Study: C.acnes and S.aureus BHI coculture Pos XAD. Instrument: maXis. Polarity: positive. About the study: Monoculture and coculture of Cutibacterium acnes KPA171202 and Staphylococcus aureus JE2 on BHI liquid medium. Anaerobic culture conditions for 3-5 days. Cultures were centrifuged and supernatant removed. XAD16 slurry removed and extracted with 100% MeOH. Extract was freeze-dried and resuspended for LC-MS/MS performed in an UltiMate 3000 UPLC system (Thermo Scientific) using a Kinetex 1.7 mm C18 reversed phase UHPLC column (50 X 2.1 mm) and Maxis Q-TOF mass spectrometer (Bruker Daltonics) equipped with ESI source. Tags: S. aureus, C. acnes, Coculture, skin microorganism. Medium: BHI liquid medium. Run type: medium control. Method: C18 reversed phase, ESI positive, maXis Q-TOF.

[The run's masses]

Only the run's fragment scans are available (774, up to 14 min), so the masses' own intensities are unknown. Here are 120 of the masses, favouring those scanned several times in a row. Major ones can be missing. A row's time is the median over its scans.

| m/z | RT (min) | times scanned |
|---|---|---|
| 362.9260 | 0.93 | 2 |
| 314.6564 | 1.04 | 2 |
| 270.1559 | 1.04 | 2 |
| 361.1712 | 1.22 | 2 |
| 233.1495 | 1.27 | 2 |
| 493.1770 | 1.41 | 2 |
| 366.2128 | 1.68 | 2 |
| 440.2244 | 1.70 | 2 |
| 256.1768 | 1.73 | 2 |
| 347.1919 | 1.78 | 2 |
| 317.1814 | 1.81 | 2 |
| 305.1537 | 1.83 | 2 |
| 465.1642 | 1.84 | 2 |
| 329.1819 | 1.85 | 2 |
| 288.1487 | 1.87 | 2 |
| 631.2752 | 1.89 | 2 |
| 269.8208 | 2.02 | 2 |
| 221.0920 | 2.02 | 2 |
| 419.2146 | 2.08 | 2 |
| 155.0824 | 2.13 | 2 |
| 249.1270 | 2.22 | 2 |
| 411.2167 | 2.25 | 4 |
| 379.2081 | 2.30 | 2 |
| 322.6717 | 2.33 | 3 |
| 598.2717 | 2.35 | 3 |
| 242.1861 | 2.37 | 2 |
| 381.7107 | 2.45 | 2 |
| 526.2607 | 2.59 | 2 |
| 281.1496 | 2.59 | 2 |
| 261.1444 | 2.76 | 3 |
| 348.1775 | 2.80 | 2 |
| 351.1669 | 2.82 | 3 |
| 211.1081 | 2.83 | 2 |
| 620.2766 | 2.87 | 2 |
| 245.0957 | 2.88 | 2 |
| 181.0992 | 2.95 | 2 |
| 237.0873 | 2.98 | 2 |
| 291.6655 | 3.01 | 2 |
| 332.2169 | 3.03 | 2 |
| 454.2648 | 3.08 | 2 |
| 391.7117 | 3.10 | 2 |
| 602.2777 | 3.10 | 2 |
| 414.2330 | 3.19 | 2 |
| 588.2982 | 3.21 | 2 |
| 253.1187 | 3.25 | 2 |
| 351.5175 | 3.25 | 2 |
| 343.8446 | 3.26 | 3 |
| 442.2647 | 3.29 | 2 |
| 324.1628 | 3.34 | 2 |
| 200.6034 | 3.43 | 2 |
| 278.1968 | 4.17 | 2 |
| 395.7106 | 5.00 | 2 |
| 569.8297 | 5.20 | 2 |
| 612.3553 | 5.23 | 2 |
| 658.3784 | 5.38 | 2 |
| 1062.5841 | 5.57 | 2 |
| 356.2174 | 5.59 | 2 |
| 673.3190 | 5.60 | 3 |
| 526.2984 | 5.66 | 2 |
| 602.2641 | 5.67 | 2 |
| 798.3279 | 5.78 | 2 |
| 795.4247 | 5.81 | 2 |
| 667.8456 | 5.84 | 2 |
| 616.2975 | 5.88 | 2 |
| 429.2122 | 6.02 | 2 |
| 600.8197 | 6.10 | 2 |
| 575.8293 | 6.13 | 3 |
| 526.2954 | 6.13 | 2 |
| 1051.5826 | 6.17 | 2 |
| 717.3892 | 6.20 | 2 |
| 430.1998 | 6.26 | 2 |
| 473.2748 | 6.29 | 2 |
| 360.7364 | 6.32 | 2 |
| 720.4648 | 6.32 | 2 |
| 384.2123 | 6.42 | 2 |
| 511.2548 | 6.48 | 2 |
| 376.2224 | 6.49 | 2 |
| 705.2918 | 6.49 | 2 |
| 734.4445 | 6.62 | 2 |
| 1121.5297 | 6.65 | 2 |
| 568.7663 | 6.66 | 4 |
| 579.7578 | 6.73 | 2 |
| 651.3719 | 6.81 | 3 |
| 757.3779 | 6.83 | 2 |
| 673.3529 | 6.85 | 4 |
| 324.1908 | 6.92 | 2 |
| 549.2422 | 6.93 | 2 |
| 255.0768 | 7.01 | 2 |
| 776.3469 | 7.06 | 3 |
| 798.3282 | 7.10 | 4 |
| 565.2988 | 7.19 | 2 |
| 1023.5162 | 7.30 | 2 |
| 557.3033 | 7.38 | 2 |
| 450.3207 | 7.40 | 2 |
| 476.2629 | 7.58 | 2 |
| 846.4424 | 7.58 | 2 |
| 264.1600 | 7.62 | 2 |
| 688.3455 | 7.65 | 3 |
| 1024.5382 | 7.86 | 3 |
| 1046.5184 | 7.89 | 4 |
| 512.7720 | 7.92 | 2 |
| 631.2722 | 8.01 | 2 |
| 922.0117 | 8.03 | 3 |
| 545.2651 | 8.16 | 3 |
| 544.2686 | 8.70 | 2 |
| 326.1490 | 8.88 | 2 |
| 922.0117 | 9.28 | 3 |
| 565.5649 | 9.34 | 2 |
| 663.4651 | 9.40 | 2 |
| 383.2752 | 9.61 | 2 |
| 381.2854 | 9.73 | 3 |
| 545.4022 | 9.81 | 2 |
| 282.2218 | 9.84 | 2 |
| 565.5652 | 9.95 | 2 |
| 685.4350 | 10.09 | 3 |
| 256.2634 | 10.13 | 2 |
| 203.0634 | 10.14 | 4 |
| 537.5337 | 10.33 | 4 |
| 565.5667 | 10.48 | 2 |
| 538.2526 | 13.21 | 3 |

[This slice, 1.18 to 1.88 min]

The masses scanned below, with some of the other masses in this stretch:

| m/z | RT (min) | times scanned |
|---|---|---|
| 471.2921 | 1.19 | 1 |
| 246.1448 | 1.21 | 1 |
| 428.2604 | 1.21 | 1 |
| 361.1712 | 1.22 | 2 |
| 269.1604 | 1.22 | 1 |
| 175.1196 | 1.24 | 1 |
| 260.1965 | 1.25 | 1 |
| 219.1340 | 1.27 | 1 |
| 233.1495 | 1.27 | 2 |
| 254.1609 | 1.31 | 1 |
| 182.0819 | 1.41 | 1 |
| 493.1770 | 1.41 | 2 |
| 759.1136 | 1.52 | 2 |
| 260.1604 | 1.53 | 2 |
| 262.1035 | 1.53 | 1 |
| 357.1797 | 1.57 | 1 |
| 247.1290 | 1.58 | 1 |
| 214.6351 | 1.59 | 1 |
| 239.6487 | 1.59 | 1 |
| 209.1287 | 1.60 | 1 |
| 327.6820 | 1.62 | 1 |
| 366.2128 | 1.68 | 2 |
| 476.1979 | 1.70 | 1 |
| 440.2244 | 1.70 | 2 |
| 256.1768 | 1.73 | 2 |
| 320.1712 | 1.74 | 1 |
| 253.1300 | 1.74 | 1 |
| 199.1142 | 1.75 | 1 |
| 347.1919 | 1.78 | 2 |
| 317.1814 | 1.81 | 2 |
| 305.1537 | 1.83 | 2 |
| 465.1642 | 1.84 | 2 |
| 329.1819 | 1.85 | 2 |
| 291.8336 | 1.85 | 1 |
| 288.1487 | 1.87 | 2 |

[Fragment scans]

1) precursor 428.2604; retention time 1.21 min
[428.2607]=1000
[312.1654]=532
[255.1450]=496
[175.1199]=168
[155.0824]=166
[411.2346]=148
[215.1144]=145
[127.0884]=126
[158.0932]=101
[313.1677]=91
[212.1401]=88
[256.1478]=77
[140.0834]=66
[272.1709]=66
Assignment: C18H34N7O5+; most likely C18H33N7O5 as [M+H]+. No structure assigned. Estimated probability 0.99.
Peaks:
- 428.2607: precursor
- 411.2346: C18H31N6O5+ loss of NH3
- 255.1450: C11H19N4O3+ loss of C7H15N3O2
- 215.1144: C8H15N4O3+
- 212.1401: C10H18N3O2+
- 175.1199: C6H15N4O2+
- 158.0932: C6H12N3O2+
- 155.0824: C7H11N2O2+

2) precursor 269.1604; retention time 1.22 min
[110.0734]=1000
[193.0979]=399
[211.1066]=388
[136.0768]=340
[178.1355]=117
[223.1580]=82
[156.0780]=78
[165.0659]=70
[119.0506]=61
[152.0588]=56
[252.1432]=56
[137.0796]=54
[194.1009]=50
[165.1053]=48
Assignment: Tentatively Histidinyl-Leucine, CC(C)CC(NC(=O)C(N)Cc1c[nH]cn1)C(=O)O or a related isomer (C12H20N4O3, [M+H]+). Estimated probability 0.56.
Peaks:
- 193.0979: C10H13N2O2+ loss of C2H8N2O
- 165.0659: C8H9N2O2+ loss of C4H12N2O
- 156.0780: C6H10N3O2+ loss of C6H11NO
- 136.0768: C8H10NO+ loss of C4H11N3O2
Chance of each structure for C12H20N4O3 [M+H]+:
- Histidinyl-Leucine, CC(C)CC(NC(=O)C(N)Cc1c[nH]cn1)C(=O)O: 0.23
- Histidinyl-Isoleucine, CCC(C)C(NC(=O)C(N)Cc1c[nH]cn1)C(=O)O: 0.10
- not listed: 0.67

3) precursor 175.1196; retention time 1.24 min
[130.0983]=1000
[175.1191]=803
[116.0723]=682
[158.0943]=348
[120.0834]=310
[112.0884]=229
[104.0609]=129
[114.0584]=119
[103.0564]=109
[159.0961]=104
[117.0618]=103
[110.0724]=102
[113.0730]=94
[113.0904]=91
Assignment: Tentative composition C6H15N4O2+. Possibly formed in the source.

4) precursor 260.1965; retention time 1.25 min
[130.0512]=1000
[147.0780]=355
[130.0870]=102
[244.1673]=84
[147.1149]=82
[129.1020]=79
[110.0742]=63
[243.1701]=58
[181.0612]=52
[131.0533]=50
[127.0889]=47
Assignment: C12H26N3O3+; most likely C12H25N3O3 as [M+H]+. No structure assigned. This scan alone may not settle the call. Estimated probability 0.75.
Peaks:
- 244.1673: C11H22N3O3+ loss of CH4
- 243.1701: C12H23N2O3+ loss of NH3
- 130.0870: C6H12NO2+ loss of C6H14N2O
- 130.0512: C5H8NO3+ loss of C7H18N2
- 129.1020: C6H13N2O+ loss of C6H13NO2

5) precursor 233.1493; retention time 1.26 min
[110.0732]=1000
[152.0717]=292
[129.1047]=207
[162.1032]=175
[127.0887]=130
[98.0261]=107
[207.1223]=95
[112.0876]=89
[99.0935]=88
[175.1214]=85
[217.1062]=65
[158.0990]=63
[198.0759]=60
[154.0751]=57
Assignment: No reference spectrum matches. Formula candidates: C10H21N2O4+, score 0.09.

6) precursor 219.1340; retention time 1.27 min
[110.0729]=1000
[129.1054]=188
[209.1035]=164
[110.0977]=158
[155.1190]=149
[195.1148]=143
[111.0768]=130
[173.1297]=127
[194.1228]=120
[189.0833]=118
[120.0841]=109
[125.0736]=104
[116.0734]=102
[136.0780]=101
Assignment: Tentative composition C9H19N2O4+. Estimated probability 0.78.
Peaks:
- 173.1297: C8H17N2O2+ loss of CH2O2
- 155.1190: C8H15N2O+ loss of CH2O2 + H2O
- 110.0977: C7H12N+ loss of C2H7NO4

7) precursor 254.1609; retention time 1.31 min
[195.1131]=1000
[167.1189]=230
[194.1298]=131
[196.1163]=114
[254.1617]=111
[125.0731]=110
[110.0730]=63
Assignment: Tentatively Verpacamide A, NC(N)=NCCCC1NC(=O)C2CCCN2C1=O or a related isomer (C11H19N5O2, [M+H]+). Estimated probability 0.59. Class: Carboxylic acids and derivatives.
Peaks:
- 254.1617: precursor
- 195.1131: C10H15N2O2+ loss of CH5N3
- 194.1298: C10H16N3O+ loss of CH4N2O
- 167.1189: C9H15N2O+ loss of C2H5N3O

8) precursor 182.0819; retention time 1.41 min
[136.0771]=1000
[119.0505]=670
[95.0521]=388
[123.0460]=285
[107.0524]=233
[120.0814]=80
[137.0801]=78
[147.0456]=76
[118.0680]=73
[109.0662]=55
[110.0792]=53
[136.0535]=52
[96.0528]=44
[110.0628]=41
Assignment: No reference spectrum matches. Formula: undetermined. Neutral losses: CH2O2 to 136.0771. Small ions: 120.0814 C8H10N+.

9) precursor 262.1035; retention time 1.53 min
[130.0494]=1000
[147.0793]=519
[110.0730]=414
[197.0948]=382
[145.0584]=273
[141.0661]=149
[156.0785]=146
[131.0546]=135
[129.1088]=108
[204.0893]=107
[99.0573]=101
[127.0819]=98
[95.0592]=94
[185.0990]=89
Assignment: C9H16N3O6+; most likely C9H15N3O6 as [M+H]+. No structure assigned. This scan alone may not settle the call. Estimated probability 0.77.
Peaks:
- 147.0793: C8H9N3+•
- 141.0661: C6H9N2O2+ loss of C3H7NO4
- 130.0494: C5H8NO3+ loss of C4H8N2O3
Chance of each structure for C9H15N3O6 [M+H]+:
- aspartylglutamine, NC(=O)CCC(NC(=O)C(N)CC(=O)O)C(=O)O: 0.06
- gamma-Glutamylasparagine, NC(=O)CC(NC(=O)CCC(N)C(=O)O)C(=O)O: 0.04
- not listed: 0.90

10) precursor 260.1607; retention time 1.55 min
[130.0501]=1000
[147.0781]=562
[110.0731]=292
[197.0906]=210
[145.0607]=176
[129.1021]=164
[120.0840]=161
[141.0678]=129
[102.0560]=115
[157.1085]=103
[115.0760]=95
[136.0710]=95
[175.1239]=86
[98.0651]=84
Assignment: Tentative composition C11H22N3O4+. Possibly formed in the source. Estimated probability 0.58.
Peaks:
- 145.0607: C5H9N2O3+ loss of C6H13NO
- 130.0501: C5H8NO3+ loss of C6H14N2O
- 129.1021: C6H13N2O+ loss of C5H9NO3
- 115.0760: C6H11O2+ loss of C5H11N3O2
- 102.0560: C4H8NO2+ loss of C7H14N2O2

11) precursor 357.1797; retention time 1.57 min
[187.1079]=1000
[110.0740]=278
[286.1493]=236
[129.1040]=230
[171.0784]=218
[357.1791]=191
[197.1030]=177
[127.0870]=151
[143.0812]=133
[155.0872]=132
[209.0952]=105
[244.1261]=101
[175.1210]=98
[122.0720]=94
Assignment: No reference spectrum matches. Formula: undetermined. Small ions: 143.0812 C6H11N2O2+, 127.0870 C6H11N2O+.

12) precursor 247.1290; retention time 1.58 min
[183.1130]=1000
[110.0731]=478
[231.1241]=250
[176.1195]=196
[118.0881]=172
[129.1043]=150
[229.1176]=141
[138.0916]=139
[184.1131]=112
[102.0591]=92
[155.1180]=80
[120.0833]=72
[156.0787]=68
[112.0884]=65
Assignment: C10H19N2O5+; most likely C10H18N2O5 as [M+H]+. No structure assigned. This scan alone may not settle the call. Estimated probability 0.71.
Peaks:
- 183.1130: C9H15N2O2+ loss of CH2O2 + H2O
- 155.1180: C8H15N2O+ loss of C2H4O4
- 138.0916: C8H12NO+ loss of C2H7NO4
Chance of each structure for C10H18N2O5 [M+H]+:
- H-glu-val-oh, CC(C)C(NC(=O)C(N)CCC(=O)O)C(=O)O: 0.14
- not listed: 0.86

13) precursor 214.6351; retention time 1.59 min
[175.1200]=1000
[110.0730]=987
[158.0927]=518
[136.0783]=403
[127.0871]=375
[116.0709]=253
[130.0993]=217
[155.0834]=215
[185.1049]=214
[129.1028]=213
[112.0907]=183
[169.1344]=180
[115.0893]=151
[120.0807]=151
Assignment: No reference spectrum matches. Formula: undetermined.

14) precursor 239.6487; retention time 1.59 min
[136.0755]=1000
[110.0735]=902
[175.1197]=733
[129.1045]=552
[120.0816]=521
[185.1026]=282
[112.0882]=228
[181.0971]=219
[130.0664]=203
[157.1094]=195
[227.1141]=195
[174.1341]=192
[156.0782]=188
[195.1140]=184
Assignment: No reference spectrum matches. Formula: undetermined.

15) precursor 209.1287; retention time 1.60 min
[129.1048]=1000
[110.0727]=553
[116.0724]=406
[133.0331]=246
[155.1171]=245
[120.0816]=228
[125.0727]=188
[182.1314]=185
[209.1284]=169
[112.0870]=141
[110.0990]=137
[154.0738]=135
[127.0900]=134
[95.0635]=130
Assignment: Tentative composition C11H17N2O2+. This scan alone may not settle the call. Much of the strong signal is not assigned to this ion.

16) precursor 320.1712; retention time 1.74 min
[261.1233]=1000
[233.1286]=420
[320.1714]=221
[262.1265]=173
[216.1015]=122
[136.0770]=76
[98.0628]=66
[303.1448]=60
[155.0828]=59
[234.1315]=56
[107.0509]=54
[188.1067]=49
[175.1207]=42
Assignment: Tentatively N=C(N)NCCCC1NC(=O)C(Cc2ccc(O)cc2)NC1=O or a related isomer (C15H21N5O3, [M+H]+). Estimated probability 0.67.
Peaks:
- 320.1714: precursor
- 303.1448: C15H19N4O3+ loss of NH3
- 261.1233: C14H17N2O3+ loss of CH5N3
- 233.1286: C13H17N2O2+ loss of C2H5N3O
- 188.1067: C12H14NO+ loss of C3H8N4O2
- 155.0828: C7H11N2O2+ loss of C8H11N3O
- 136.0770: C8H10NO+ loss of C7H12N4O2

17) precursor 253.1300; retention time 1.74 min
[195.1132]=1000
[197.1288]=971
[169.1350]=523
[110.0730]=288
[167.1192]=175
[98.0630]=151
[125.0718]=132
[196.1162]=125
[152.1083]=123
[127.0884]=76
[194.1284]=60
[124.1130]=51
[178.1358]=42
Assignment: Tentatively Pro-His, O=C(O)C(Cc1cnc[nH]1)NC(=O)C1CCCN1 or a related isomer (C11H16N4O3, [M+H]+). Estimated probability 0.51. Class: Carboxylic acids and derivatives.
Peaks:
- 197.1288: C10H17N2O2+ loss of CN2O
- 195.1132: C10H15N2O2+ loss of CH2N2O
- 194.1284: C10H16N3O+ loss of CHNO2
- 169.1350: C9H17N2O+ loss of C2N2O2
- 167.1192: C9H15N2O+ loss of C2H2N2O2
- 152.1083: C9H14NO+ loss of C2H3N3O2
- 125.0718: C6H9N2O+ loss of C5H8N2O2
- 124.1130: C8H14N+ loss of C3H3N3O3
Chance of each structure for C11H16N4O3 [M+H]+:
- Pro-His, O=C(O)C(Cc1cnc[nH]1)NC(=O)C1CCCN1: 0.39
- Histidylproline, NC(Cc1c[nH]cn1)C(=O)N1CCCC1C(=O)O: 0.06
- not listed: 0.55

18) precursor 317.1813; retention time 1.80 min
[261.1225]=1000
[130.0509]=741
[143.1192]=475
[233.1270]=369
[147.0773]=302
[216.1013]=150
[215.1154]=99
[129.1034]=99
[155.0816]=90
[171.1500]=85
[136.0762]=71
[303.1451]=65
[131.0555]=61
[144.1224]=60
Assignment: C13H25N4O5+; most likely C13H24N4O5 as [M+H]+. No structure assigned. Estimated probability 0.77.
Peaks:
- 216.1013: C11H12N4O+•
- 215.1154: C8H15N4O3+ loss of C5H10O2
- 171.1500: C9H19N2O+ loss of C4H6N2O4
- 155.0816: C7H11N2O2+ loss of C6H14N2O3
- 147.0773: C5H11N2O3+ loss of C8H14N2O2
- 143.1192: C7H15N2O+ loss of C6H10N2O4
- 136.0762: C8H10NO+ loss of C5H15N3O4
- 130.0509: C5H8NO3+ loss of C8H17N3O2
- 129.1034: C6H13N2O+ loss of C7H12N2O4

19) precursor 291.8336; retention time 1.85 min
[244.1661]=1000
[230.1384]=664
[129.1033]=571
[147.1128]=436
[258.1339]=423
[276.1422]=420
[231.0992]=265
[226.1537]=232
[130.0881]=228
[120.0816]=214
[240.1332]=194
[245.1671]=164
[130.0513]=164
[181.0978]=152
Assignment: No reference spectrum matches. Formula: undetermined.

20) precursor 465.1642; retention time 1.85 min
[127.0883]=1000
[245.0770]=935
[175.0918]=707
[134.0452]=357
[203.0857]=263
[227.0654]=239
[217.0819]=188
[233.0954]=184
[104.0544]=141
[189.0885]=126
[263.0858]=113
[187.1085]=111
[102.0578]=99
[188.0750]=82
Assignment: C17H29N4O9S+; most likely C17H28N4O9S as [M+H]+. No structure assigned. Estimated probability 0.99.
Peaks:
- 245.0770: C9H13N2O6+
- 227.0654: C13H11N2S+
- 217.0819: C8H13N2O5+
- 189.0885: C7H13N2O4+
- 188.0750: C8H14NO2S+
- 187.1085: C8H15N2O3+
- 134.0452: C4H8NO4+
Chance of each structure for C17H28N4O9S [M+H]+:
- CSCCC(NC(=O)C(C)N)C(=O)NC(CCC(=O)O)C(=O)NC(CC(=O)O)C(=O)O (in silico): 0.22
- not listed: 0.78

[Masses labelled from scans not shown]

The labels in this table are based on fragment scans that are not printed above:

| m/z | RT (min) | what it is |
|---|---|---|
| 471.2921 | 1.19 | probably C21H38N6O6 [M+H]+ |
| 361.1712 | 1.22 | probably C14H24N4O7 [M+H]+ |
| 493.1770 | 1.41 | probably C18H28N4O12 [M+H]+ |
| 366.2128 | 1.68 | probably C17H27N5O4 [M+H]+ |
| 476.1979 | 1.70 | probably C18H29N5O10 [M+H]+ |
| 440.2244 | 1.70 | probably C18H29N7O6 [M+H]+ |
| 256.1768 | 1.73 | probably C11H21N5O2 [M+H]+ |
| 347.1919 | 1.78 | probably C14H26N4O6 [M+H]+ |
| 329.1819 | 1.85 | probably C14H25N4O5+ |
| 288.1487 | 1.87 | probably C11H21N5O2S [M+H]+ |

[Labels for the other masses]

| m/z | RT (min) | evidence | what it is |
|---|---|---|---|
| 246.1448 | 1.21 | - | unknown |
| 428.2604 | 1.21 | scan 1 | probably C18H33N7O5 [M+H]+ |
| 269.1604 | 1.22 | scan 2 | tentatively Histidinyl-Leucine or an isomer, C12H20N4O3 [M+H]+ |
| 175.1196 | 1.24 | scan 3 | tentatively C6H15N4O2+ |
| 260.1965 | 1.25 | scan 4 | probably C12H25N3O3 [M+H]+ |
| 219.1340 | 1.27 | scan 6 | tentatively C9H19N2O4+ |
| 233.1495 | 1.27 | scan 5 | unknown |
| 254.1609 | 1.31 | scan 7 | tentatively Verpacamide A or an isomer, C11H19N5O2 [M+H]+ |
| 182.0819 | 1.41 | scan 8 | unknown |
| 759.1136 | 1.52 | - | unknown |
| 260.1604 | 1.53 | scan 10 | tentatively C11H22N3O4+ |
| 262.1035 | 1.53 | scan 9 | probably C9H15N3O6 [M+H]+ |
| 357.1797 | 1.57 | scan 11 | unknown |
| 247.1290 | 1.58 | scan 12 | probably C10H18N2O5 [M+H]+ |
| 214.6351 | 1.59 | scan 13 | unknown |
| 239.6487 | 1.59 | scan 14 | unknown |
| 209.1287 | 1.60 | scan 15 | tentatively C11H17N2O2+ (the spectrum may be mixed) |
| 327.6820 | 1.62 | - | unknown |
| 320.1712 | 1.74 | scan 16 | tentatively N=C(N)NCCCC1NC(=O)C(Cc2ccc(O)cc2)NC1=O or an isomer, C15H21N5O3 [M+H]+ |
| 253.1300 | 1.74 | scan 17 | tentatively Pro-His or an isomer, C11H16N4O3 [M+H]+ |
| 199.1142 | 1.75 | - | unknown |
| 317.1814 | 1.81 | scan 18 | probably C13H24N4O5 [M+H]+ |
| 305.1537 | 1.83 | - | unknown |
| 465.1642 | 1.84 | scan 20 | probably C17H28N4O9S [M+H]+ |
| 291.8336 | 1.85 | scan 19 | unknown |